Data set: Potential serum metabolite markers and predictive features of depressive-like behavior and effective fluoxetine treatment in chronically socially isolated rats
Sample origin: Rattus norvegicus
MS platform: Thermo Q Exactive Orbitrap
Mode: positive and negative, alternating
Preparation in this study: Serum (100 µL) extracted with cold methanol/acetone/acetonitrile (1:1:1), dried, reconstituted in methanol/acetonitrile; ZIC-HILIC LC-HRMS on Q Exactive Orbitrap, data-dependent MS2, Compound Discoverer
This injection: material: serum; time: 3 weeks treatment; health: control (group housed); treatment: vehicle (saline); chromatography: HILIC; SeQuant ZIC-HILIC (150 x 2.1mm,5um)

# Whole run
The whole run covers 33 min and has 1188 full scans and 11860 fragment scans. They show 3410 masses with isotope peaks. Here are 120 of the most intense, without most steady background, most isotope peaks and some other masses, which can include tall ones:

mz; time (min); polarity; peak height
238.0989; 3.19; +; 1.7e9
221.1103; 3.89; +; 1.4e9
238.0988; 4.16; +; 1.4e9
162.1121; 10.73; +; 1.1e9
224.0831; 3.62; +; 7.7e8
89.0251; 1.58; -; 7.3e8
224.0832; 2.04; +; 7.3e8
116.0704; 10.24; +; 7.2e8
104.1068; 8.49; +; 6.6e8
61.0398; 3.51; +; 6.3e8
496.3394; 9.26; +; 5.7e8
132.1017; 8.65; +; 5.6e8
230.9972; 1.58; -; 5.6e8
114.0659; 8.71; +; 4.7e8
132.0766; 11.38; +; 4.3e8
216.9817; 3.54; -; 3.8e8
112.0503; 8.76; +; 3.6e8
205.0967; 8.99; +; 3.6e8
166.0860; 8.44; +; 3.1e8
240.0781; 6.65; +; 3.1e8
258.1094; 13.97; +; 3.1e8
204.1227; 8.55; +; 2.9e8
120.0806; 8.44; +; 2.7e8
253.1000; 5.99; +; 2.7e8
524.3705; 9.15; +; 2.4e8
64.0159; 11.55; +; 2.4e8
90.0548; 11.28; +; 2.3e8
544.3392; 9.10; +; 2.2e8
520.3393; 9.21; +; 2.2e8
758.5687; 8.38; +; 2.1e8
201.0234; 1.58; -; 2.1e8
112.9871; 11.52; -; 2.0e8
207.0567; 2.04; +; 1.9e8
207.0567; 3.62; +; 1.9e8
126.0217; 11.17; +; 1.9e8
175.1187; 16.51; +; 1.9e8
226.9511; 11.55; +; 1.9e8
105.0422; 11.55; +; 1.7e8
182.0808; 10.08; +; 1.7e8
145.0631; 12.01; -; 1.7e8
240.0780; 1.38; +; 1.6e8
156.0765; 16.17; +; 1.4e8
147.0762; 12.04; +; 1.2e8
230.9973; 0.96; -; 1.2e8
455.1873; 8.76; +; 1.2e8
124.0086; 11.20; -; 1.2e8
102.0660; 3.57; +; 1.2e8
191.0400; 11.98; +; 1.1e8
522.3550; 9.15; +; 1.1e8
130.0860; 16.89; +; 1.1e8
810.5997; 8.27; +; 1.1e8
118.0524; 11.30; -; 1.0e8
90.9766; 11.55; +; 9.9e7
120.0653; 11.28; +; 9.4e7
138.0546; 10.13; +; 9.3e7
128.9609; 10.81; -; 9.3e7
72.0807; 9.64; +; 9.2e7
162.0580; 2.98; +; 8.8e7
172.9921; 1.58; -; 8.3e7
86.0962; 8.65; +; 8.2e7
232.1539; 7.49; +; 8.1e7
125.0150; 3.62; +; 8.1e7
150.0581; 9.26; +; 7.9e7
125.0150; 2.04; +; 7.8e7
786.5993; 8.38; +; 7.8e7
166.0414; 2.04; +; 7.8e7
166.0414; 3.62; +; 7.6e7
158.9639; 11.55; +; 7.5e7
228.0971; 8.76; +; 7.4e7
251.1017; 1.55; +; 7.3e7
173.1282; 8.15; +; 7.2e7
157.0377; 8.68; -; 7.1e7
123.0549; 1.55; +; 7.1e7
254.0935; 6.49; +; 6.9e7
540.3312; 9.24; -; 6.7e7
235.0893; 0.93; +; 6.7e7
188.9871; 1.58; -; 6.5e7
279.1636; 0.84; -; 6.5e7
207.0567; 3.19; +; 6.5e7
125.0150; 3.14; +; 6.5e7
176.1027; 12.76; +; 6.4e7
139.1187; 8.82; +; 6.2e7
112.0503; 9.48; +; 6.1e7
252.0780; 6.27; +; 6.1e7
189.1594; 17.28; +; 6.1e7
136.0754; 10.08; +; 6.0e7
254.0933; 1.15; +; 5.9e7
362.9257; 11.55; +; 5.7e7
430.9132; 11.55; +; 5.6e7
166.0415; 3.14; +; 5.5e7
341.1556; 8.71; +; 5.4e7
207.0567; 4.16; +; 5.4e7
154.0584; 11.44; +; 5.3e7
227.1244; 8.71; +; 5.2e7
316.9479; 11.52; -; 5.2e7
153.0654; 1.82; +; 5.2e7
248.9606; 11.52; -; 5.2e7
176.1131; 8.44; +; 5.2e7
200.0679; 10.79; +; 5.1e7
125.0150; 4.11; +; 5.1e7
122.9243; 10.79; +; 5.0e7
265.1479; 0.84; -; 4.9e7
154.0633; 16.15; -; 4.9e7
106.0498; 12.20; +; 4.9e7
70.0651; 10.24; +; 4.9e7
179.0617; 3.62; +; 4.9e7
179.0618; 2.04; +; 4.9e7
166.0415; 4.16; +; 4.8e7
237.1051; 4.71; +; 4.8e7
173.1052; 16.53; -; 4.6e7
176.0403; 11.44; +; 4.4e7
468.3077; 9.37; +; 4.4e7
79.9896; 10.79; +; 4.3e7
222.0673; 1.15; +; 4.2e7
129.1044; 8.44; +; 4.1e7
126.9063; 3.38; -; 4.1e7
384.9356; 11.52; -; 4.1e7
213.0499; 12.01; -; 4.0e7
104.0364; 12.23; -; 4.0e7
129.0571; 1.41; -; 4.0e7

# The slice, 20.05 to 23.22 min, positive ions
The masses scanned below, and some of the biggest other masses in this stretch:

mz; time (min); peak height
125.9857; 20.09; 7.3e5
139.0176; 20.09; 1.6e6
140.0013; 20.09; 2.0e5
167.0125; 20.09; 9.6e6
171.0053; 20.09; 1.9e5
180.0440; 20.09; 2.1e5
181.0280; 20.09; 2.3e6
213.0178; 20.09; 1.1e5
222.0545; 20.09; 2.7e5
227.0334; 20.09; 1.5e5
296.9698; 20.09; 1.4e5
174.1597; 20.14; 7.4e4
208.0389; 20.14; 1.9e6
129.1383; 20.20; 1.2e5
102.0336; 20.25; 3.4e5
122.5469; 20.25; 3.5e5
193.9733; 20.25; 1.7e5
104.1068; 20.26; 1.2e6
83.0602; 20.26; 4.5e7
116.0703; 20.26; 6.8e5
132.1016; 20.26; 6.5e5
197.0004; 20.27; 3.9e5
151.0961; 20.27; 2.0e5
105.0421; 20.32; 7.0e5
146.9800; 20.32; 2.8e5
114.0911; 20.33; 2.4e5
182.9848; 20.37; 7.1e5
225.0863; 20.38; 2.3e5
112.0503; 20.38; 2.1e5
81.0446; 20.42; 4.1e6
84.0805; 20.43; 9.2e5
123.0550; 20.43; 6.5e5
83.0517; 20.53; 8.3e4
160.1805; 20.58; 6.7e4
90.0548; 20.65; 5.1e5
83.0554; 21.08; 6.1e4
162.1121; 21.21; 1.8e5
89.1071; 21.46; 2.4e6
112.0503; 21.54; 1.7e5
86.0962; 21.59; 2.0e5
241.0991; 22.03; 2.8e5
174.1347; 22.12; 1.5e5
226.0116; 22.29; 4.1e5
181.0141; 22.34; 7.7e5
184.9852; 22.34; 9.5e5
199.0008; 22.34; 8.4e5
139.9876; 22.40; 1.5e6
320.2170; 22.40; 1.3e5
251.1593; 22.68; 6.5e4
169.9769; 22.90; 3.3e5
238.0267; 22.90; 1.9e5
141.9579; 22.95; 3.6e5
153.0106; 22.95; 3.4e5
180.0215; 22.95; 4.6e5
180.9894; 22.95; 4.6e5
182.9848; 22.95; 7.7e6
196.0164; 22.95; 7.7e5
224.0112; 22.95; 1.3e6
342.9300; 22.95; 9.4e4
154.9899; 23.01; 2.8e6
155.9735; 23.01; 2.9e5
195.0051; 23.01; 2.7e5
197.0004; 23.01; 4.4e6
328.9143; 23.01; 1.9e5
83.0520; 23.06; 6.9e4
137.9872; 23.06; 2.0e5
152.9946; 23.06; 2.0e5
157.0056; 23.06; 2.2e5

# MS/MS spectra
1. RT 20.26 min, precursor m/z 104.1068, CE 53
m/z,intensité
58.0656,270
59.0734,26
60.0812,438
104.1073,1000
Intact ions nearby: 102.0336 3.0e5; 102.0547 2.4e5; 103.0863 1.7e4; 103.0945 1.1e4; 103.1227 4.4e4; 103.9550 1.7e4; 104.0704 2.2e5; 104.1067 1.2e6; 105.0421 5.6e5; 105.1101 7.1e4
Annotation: [M]+ of C5H14NO; best candidate, uncertain: Choline, C[N+](C)(C)CCO. Likely class: Organonitrogen compounds.
Chance of each structure for C5H14NO [M]+:
  Choline, C[N+](C)(C)CCO, p=0.67
  other, p=0.33
Assigned peaks:
  58.0656 C3H8N+ (loss of C2H6O)
  60.0812 C3H10N+ (loss of C2H4O)
  104.1073 precursor

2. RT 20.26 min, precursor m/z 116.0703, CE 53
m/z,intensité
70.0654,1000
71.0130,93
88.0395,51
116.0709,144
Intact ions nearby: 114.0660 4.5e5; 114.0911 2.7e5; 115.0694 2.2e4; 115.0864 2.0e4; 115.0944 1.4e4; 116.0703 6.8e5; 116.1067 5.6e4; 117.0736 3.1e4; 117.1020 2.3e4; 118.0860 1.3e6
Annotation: [M+H]+ of C5H9NO2; best candidate, uncertain: Proline, O=C(O)C1CCCN1. Likely class: Carboxylic acids and derivatives.
Chance of each structure for C5H9NO2 [M+H]+:
  Proline, O=C(O)C1CCCN1, p=0.59
  other, p=0.41
Assigned peaks:
  70.0654 C4H8N+ (loss of CH2O2)
  71.0130 C3H3O2+ (loss of C2H7N)
  88.0395 C3H6NO2+ (loss of C2H4)
  116.0709 precursor

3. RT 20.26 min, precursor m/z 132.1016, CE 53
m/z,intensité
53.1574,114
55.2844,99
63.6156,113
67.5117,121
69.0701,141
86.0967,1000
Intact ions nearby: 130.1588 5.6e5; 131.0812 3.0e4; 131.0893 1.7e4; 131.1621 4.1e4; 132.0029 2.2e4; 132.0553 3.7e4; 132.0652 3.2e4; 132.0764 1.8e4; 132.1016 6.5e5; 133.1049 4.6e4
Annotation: C6H14NO2+; most likely C6H13NO2 as [M+H]+. No structure assigned.
Chance of each structure for C6H13NO2 [M+H]+:
  Isoleucine, CCC(C)C(N)C(=O)O, p=0.17
  Norleucine, CCCCC(N)C(=O)O, p=0.06
  other, p=0.77
Assigned peaks:
  69.0701 C5H9+ (loss of CH5NO2)
  86.0967 C5H12N+ (loss of CH2O2)

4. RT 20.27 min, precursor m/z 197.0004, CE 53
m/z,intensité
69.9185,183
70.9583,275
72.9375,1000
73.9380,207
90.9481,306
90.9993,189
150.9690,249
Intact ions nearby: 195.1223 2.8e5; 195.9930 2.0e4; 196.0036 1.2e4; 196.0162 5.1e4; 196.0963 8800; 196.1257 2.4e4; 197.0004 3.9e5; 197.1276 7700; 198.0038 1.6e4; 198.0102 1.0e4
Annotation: Likely inorganic or metal-containing ion. A better scan would help confirm this.

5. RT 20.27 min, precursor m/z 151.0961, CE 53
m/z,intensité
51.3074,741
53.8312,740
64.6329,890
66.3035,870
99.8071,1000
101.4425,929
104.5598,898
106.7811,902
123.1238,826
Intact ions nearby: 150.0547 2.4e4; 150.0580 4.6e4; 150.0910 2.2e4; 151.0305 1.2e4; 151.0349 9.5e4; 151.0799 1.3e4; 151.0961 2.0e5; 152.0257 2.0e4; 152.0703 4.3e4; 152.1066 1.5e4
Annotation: Ion formula probably C6H15O4+. A better scan would help confirm this. Much of the strong signal is not assigned to this ion.

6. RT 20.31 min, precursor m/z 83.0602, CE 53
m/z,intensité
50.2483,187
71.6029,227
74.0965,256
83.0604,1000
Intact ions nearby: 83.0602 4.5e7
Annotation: Ion formula probably C4H7N2+. A better scan would help confirm this.

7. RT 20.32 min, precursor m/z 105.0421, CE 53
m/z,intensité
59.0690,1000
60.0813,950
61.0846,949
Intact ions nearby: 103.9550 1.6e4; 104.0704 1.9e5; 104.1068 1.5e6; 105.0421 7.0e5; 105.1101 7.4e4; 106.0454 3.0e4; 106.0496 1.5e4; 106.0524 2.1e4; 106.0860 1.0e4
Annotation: The ion is C4H6N2Na+. Another ion of the same compound would help confirm this.

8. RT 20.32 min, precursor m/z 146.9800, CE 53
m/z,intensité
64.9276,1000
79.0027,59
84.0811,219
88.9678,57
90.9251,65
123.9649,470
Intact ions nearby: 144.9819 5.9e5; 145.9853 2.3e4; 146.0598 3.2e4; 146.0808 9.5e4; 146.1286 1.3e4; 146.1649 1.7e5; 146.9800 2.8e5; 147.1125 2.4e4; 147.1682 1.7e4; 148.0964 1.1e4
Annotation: Likely inorganic or metal-containing ion.

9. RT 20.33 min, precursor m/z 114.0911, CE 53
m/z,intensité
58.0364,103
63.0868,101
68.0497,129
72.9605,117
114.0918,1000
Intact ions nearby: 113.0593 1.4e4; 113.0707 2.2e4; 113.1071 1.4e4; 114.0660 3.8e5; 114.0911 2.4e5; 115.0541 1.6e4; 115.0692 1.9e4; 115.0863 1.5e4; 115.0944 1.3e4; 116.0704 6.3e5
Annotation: C6H12NO+; most likely C6H11NO as [M+H]+. No structure assigned. The spectrum may be mixed.

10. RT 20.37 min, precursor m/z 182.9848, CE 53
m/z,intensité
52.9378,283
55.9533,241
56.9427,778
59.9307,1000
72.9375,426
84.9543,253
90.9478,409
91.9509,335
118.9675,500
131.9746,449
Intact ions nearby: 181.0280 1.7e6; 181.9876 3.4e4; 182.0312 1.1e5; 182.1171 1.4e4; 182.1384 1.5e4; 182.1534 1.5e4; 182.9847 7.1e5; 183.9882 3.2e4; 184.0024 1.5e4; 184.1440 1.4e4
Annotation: Likely inorganic or metal-containing ion.

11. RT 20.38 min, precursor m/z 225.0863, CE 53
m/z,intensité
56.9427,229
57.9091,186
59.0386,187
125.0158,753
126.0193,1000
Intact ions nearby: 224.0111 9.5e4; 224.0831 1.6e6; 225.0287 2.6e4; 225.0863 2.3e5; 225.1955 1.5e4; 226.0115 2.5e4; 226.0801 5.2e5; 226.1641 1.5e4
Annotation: Ion formula probably C10H13N2O4+. A better scan would help confirm this. Much of the strong signal is not assigned to this ion.

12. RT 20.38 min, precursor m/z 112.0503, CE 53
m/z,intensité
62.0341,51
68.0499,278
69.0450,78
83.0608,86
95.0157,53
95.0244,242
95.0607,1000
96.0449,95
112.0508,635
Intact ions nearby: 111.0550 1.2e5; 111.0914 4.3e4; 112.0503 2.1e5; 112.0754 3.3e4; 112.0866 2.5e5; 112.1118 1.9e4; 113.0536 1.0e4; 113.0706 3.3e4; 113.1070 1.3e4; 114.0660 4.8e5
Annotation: The ion is C4H6N3O+. The spectrum may be mixed.

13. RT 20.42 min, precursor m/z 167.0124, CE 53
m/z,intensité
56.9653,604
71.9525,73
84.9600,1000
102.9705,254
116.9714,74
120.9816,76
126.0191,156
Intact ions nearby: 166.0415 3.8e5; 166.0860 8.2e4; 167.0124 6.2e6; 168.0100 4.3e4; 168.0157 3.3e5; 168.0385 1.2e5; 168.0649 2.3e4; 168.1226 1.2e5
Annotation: Probably not a sample metabolite as such: calcium adduct ion, CaC5H7N2O2+.

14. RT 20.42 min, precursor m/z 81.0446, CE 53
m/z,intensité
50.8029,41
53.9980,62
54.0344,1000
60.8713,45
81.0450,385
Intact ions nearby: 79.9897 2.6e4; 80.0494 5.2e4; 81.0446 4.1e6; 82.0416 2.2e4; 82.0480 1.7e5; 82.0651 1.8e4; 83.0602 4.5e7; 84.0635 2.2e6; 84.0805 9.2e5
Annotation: C4H5N2+; most likely C4H4N2 as [M+H]+. No structure assigned.
Chance of each structure:
  Pyrimidine, c1cncnc1 as [M+H]+, p=0.18
  1H-imidazol-5-ylmethanol, OCc1cnc[nH]1 as [M+H-H2O]+, p=0.07
  Pyrazine, c1cnccn1 as [M+H]+, p=0.03
  other, p=0.72
Assigned peaks:
  54.0344 C3H4N+ (loss of HCN)
  81.0450 precursor

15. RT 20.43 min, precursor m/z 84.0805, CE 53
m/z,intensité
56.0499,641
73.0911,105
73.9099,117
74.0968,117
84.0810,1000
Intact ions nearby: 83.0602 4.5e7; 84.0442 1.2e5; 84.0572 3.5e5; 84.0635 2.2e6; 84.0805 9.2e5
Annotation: C5H10N+; most likely C5H9N as [M+H]+. No structure assigned. The spectrum may be mixed.
Chance of each structure for C5H9N [M+H]+:
  Pentanenitrile, CCCCC#N, p=0.33
  2-Methylbutyronitrile, CCC(C)C#N, p=0.06
  other, p=0.61
Assigned peaks:
  56.0499 C3H6N+ (loss of C2H4)
  84.0810 precursor

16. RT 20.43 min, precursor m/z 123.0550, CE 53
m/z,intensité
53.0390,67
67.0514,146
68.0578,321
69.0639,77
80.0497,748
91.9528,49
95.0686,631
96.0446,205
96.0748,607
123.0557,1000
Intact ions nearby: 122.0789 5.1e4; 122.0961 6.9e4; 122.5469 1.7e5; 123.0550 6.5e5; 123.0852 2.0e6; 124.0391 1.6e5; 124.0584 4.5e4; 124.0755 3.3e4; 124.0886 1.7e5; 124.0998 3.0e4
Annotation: [M+H]+ of C6H6N2O: Nicotinamide, NC(=O)c1cccnc1. The spectrum may be mixed.

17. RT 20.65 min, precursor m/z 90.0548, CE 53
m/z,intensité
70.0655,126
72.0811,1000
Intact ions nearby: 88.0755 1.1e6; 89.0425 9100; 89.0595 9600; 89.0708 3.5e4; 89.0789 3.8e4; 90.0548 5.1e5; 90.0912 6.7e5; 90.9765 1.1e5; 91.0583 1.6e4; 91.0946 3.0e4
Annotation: The ion is C3H8NO2+. Much of the strong signal is not assigned to this ion. The spectrum may be mixed.

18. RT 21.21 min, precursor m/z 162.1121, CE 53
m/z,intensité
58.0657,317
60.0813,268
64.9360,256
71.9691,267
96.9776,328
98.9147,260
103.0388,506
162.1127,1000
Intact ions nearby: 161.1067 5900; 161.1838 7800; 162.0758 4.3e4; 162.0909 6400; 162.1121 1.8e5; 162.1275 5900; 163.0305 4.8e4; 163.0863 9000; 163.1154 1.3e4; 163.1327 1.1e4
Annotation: The ion is C7H16NO3+.

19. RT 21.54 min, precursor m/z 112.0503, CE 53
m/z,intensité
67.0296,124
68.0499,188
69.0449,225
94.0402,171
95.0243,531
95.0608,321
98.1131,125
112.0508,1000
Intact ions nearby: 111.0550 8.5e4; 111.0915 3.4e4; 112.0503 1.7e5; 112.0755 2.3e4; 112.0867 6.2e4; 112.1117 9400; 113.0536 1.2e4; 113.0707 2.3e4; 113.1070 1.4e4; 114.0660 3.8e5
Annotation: [M+H]+ of C4H5N3O, probably Cytosine, N=c1ccnc(O)[nH]1.
Chance of each structure for C4H5N3O [M+H]+:
  Cytosine, N=c1ccnc(O)[nH]1, p=0.74
  other, p=0.26
Assigned peaks:
  67.0296 C3H3N2+ (loss of CH3NO)
  69.0449 C3H5N2+ (loss of HNCO)
  94.0402 C4H4N3+ (loss of H2O)
  95.0243 C4H3N2O+ (loss of NH3)
  112.0508 precursor

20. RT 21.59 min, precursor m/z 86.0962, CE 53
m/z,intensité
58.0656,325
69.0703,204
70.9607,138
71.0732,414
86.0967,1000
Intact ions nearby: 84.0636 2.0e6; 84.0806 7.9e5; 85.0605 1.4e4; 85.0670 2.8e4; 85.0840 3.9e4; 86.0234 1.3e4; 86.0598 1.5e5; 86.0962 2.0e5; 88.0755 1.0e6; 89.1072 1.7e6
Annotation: C5H12N+; most likely C5H11N as [M+H]+. No structure assigned. Likely class: Organonitrogen compounds.
Chance of each structure:
  cyclopropyl-methanidyl-methylazanium, [CH2-][NH+](C)C1CC1 as [M+H]+, p=0.04
  1,1,2-trimethylaziridin-1-ium, CC1C[N+]1(C)C as [M]+, p=0.04
  3-methylbut-1-en-2-amine, C=C(N)C(C)C as [M+H]+ (in silico), p=0.03
  other, p=0.89
Assigned peaks:
  58.0656 C3H8N+ (loss of C2H4)
  69.0703 C5H9+ (loss of NH3)
  86.0967 precursor

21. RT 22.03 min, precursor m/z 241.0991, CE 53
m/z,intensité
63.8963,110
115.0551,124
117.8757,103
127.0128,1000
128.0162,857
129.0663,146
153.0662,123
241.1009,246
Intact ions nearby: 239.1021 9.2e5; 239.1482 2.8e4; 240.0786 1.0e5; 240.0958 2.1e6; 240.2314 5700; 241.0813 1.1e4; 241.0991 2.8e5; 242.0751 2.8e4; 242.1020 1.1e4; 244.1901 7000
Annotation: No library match. No confident formula.

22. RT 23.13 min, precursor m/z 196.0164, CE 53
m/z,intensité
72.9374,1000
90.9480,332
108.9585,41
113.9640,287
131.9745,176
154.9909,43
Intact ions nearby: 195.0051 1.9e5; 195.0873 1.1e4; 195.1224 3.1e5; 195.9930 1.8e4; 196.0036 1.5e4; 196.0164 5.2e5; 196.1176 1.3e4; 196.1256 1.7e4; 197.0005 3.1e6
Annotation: Likely inorganic or metal-containing ion.

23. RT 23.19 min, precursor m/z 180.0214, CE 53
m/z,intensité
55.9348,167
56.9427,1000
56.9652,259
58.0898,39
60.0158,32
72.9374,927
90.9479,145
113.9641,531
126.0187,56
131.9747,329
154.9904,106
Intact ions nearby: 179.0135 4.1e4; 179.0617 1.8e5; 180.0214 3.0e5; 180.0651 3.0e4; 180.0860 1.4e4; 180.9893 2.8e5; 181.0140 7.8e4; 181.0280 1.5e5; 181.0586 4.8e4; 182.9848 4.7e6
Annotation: Likely inorganic or metal-containing ion.

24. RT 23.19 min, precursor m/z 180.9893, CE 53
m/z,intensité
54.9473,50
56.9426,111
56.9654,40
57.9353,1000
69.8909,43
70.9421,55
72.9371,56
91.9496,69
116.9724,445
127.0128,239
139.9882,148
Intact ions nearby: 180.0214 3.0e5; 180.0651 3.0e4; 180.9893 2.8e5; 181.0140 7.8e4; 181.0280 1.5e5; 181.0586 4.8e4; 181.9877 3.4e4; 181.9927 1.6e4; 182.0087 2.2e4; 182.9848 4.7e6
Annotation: Likely inorganic or metal-containing ion. The spectrum may be mixed.

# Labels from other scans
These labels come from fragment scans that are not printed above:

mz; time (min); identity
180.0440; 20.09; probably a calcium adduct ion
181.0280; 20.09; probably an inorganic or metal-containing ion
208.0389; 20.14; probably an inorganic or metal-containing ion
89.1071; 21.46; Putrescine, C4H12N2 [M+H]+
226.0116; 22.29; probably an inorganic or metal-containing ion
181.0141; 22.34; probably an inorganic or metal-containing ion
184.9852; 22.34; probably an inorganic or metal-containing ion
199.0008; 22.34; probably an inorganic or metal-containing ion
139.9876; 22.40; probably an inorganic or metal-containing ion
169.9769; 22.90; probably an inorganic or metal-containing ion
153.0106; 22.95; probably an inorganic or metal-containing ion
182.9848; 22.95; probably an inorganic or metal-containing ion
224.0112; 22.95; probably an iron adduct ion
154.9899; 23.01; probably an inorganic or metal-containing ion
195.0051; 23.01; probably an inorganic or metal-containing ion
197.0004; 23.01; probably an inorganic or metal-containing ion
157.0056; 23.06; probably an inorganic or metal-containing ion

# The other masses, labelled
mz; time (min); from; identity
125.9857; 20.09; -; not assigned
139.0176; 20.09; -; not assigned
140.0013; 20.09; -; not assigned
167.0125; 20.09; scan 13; probably a calcium adduct ion
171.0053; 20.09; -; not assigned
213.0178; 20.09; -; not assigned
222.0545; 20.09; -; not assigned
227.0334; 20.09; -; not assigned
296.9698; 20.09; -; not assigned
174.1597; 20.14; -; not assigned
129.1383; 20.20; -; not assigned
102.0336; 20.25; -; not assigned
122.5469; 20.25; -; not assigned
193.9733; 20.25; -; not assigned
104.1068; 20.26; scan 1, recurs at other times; tentatively Choline, C5H14NO [M]+ (perhaps background, or a peak's tail)
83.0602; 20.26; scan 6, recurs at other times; tentatively C4H7N2+ (perhaps background, or a peak's tail)
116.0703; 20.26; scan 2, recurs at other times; tentatively Proline, C5H9NO2 [M+H]+ (perhaps background, or a peak's tail)
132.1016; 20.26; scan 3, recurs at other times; probably C6H13NO2 [M+H]+ (perhaps background, or a peak's tail)
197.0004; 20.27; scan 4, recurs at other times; probably an inorganic or metal-containing ion (perhaps background, or a peak's tail)
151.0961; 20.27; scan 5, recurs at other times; tentatively C6H15O4+ (the spectrum may be mixed) (perhaps background, or a peak's tail)
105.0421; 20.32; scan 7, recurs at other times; probably C4H6N2Na+ (perhaps background, or a peak's tail)
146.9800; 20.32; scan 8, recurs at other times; probably an inorganic or metal-containing ion (perhaps background, or a peak's tail)
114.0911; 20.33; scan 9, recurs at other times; probably C6H11NO [M+H]+ (the spectrum may be mixed) (perhaps background, or a peak's tail)
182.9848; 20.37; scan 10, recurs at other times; probably an inorganic or metal-containing ion (perhaps background, or a peak's tail)
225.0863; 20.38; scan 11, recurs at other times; tentatively C10H13N2O4+ (the spectrum may be mixed) (perhaps background, or a peak's tail)
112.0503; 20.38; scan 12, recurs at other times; probably C4H6N3O+ (the spectrum may be mixed) (perhaps background, or a peak's tail)
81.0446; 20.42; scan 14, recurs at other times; probably C4H4N2 [M+H]+ (perhaps background, or a peak's tail)
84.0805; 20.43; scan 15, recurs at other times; probably C5H9N [M+H]+ (the spectrum may be mixed) (perhaps background, or a peak's tail)
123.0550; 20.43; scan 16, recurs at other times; likely Nicotinamide, C6H6N2O [M+H]+ (the spectrum may be mixed) (perhaps background, or a peak's tail)
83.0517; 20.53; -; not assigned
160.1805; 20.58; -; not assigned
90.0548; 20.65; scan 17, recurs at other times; probably C3H8NO2+ (the spectrum may be mixed) (perhaps background, or a peak's tail)
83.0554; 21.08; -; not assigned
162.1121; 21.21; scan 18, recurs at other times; probably C7H16NO3+ (perhaps background, or a peak's tail)
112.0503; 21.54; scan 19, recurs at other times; likely Cytosine, C4H5N3O [M+H]+ (perhaps background, or a peak's tail)
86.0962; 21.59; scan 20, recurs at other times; probably C5H11N [M+H]+ (perhaps background, or a peak's tail)
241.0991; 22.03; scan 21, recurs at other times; not assigned (perhaps background, or a peak's tail)
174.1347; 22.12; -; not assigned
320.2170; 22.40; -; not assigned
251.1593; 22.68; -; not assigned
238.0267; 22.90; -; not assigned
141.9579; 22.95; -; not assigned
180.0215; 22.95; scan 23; probably an inorganic or metal-containing ion
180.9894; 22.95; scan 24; probably an inorganic or metal-containing ion
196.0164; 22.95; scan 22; probably an inorganic or metal-containing ion
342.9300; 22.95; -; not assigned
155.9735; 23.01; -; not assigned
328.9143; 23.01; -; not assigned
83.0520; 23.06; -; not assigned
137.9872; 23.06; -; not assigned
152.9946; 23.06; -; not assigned